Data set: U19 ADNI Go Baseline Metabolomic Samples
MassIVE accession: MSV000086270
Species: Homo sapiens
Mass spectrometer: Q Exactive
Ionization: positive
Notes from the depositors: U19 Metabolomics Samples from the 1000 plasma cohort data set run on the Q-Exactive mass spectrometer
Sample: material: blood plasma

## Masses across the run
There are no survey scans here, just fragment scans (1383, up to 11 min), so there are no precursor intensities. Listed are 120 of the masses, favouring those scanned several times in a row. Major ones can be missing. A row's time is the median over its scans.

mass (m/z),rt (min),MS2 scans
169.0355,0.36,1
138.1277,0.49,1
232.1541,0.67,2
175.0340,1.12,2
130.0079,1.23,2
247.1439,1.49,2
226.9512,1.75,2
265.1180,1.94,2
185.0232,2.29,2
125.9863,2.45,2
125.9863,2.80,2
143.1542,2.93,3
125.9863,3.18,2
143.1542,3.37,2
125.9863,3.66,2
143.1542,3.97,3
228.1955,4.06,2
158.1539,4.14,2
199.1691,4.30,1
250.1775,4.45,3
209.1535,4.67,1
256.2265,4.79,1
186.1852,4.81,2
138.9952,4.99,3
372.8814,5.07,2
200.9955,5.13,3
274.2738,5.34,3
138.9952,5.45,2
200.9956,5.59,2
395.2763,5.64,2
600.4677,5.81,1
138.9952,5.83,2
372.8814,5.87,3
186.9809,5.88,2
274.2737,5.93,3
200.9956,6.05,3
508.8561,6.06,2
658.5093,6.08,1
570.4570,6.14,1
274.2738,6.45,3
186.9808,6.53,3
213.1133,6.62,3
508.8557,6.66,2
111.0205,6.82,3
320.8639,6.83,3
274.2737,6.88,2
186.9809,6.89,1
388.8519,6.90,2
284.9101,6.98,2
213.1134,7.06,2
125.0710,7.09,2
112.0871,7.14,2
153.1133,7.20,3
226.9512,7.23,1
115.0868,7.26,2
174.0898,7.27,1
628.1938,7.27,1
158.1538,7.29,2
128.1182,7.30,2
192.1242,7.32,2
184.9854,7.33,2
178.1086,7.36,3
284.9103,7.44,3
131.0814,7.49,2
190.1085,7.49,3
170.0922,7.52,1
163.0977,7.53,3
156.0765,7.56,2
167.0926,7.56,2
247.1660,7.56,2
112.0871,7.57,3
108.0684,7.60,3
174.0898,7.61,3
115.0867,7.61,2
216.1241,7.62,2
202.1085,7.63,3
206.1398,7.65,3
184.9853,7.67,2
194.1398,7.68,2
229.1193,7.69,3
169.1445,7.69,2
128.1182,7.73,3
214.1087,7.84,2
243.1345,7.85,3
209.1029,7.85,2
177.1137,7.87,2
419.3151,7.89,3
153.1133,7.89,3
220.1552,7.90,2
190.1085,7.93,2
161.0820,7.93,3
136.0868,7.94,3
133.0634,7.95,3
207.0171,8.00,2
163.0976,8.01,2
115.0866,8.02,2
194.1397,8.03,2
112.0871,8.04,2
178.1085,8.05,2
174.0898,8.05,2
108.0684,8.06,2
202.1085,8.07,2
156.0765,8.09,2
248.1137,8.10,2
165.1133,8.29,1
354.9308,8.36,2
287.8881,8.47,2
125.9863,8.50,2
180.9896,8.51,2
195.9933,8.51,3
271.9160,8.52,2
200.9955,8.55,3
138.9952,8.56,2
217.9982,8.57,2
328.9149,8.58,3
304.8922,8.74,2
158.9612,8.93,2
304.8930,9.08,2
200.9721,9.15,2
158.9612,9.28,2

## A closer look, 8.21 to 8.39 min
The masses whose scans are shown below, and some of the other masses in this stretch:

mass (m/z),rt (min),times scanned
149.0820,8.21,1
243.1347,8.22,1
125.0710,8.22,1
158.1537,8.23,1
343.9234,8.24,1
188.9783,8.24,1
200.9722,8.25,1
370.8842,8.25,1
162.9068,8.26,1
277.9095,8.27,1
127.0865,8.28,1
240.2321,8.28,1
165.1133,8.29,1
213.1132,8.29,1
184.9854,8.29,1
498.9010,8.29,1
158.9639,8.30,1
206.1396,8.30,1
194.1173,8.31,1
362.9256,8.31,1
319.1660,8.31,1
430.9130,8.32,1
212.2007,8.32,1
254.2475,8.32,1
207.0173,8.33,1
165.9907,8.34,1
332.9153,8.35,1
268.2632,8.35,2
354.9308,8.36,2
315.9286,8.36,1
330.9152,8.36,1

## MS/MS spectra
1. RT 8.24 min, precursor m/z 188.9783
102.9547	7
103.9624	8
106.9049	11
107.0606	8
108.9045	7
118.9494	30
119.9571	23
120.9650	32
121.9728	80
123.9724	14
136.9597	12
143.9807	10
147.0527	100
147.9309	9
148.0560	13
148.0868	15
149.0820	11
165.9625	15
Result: Reads as inorganic or metal-containing ion.

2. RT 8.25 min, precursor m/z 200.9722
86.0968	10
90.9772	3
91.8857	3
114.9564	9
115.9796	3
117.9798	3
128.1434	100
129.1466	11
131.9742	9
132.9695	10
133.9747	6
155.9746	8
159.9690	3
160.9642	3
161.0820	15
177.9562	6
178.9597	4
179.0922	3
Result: Reads as inorganic or metal-containing ion. This scan alone may not settle the call.

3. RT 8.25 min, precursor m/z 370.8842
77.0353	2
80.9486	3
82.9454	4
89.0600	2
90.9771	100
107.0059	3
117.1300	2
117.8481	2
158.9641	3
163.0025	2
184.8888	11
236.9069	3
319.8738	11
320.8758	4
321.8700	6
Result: Reads as inorganic or metal-containing ion.

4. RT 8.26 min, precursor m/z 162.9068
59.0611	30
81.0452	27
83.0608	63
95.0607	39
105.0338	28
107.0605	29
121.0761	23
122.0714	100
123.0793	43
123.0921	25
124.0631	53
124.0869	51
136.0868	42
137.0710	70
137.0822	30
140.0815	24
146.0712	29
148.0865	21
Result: Reads as inorganic or metal-containing ion. This scan alone may not settle the call.

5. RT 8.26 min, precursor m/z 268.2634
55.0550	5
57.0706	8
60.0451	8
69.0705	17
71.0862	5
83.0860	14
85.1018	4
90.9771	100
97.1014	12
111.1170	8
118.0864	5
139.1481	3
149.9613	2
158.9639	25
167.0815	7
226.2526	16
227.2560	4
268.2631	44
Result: Best ion formula, uncertain: C17H34NO+. Much of the strong signal is not assigned to this ion.

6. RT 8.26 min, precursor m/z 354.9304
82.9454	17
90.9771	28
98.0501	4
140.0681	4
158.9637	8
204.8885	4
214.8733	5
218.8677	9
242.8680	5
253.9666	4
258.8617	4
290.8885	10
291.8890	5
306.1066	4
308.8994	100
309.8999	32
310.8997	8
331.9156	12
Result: Reads as inorganic or metal-containing ion.

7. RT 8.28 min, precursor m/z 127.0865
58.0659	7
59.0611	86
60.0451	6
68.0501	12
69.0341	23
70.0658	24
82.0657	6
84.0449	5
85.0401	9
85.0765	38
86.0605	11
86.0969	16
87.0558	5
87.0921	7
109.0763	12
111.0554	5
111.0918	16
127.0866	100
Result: C6H11N2O+; most likely C6H10N2O as [M+H]+. No structure assigned.
Peaks: 127.0866: C6H11N2O+ (precursor); 111.0554: C5H7N2O+ loss of CH4; 109.0763: C6H9N2+ loss of H2O; 87.0558: C3H7N2O+ loss of C3H4; 86.0605: C4H8NO+ loss of C2H3N; 85.0765: C4H9N2+ loss of C2H2O; 85.0401: C3H5N2O+ loss of C3H6; 84.0449: C4H6NO+ loss of C2H5N; 82.0657: C5H8N+ loss of CH3NO; 70.0658: C4H8N+ loss of C2H3NO; 69.0341: C4H5O+ loss of C2H6N2; 68.0501: C4H6N+ loss of C2H5NO; 60.0451: C2H6NO+ loss of C4H5N; 59.0611: C2H7N2+ loss of C4H4O; 58.0659: C3H8N+ loss of C3H3NO

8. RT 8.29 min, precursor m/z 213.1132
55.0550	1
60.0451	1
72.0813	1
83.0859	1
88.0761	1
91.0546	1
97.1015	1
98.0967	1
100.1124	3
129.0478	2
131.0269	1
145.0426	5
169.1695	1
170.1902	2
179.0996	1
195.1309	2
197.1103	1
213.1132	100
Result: Best ion formula, uncertain: C12H13N4+. Another ion of the same compound would help confirm this.

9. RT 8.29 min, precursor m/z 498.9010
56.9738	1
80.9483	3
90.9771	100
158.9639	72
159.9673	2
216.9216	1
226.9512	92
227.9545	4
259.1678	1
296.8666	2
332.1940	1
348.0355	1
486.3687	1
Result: Reads as salt cluster ion.

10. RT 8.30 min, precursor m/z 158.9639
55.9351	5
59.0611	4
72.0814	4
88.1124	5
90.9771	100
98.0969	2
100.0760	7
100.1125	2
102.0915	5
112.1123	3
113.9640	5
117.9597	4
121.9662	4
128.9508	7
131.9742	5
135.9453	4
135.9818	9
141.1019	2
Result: Reads as salt cluster ion.

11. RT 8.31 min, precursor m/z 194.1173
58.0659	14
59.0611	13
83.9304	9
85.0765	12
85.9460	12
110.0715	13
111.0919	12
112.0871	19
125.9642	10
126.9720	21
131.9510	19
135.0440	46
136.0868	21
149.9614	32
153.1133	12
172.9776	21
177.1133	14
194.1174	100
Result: C11H16NO2+; most likely C11H15NO2 as [M+H]+. No structure assigned.

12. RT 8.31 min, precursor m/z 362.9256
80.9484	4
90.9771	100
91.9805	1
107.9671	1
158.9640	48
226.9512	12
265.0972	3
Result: Reads as salt cluster ion.

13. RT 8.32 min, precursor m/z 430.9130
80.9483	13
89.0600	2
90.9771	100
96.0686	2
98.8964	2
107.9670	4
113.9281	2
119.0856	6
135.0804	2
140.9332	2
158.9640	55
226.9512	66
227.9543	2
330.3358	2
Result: Reads as salt cluster ion.

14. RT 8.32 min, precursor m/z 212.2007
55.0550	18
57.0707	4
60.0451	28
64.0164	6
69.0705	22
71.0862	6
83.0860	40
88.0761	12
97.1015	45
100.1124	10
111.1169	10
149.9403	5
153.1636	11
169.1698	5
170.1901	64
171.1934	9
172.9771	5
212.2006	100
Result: C13H26NO+; most likely C13H25NO as [M+H]+. No structure assigned.
Peaks: 212.2006: C13H26NO+ (precursor); 170.1901: C11H24N+ loss of C2H2O; 153.1636: C11H21+ loss of C2H5NO; 111.1169: C8H15+ loss of C5H11NO; 100.1124: C6H14N+ loss of C7H12O; 97.1015: C7H13+ loss of C6H13NO; 88.0761: C4H10NO+ loss of C9H16; 83.0860: C6H11+ loss of C7H15NO; 71.0862: C5H11+ loss of C8H15NO; 69.0705: C5H9+ loss of C8H17NO; 60.0451: C2H6NO+ loss of C11H20; 57.0707: C4H9+ loss of C9H17NO; 55.0550: C4H7+ loss of C9H19NO

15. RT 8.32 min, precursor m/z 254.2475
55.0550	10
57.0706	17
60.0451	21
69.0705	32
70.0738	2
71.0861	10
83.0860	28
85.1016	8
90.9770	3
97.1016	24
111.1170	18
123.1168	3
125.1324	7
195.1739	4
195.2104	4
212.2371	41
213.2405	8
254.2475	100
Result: C16H32NO+; most likely C16H31NO as [M+H]+. No structure assigned.
Peaks: 254.2475: C16H32NO+ (precursor); 212.2371: C14H30N+ loss of C2H2O; 195.2104: C14H27+ loss of C2H5NO; 195.1739: C13H23O+ loss of C3H9N; 125.1324: C9H17+ loss of C7H15NO; 123.1168: C9H15+ loss of C7H17NO; 111.1170: C8H15+ loss of C8H17NO; 97.1016: C7H13+ loss of C9H19NO; 85.1016: C6H13+ loss of C10H19NO; 83.0860: C6H11+ loss of C10H21NO; 71.0861: C5H11+ loss of C11H21NO; 69.0705: C5H9+ loss of C11H23NO; 60.0451: C2H6NO+ loss of C14H26; 57.0706: C4H9+ loss of C12H23NO; 55.0550: C4H7+ loss of C12H25NO

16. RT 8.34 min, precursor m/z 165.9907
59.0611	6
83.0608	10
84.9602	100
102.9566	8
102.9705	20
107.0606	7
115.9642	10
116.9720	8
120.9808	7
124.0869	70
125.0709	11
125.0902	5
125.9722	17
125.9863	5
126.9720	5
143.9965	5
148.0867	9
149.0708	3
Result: Reads as inorganic or metal-containing ion. This scan alone may not settle the call.

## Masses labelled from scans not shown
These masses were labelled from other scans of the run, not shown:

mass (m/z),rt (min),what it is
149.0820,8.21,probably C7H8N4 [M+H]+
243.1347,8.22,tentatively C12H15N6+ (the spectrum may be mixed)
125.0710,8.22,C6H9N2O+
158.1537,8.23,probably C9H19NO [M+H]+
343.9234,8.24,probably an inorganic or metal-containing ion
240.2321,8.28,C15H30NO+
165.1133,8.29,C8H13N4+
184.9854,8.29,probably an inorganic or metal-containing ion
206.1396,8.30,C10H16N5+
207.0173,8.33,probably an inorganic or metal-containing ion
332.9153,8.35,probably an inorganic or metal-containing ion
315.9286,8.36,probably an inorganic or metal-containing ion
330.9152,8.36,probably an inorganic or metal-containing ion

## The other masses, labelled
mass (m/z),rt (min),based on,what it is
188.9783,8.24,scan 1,probably an inorganic or metal-containing ion
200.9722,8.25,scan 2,probably an inorganic or metal-containing ion
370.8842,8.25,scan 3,probably an inorganic or metal-containing ion
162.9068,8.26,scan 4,probably an inorganic or metal-containing ion
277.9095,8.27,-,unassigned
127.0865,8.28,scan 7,probably C6H10N2O [M+H]+
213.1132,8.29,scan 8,tentatively C12H13N4+
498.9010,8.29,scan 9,probably a salt cluster ion
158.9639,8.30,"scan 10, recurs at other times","probably a salt cluster ion (perhaps background, or a peak's tail)"
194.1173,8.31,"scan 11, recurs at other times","probably C11H15NO2 [M+H]+ (perhaps background, or a peak's tail)"
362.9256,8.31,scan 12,probably a salt cluster ion
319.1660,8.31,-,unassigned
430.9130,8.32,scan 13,probably a salt cluster ion
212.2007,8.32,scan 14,probably C13H25NO [M+H]+
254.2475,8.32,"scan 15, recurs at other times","probably C16H31NO [M+H]+ (perhaps background, or a peak's tail)"
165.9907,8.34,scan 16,probably an inorganic or metal-containing ion
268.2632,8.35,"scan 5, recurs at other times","tentatively C17H34NO+ (the spectrum may be mixed) (perhaps background, or a peak's tail)"
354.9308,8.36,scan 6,probably an inorganic or metal-containing ion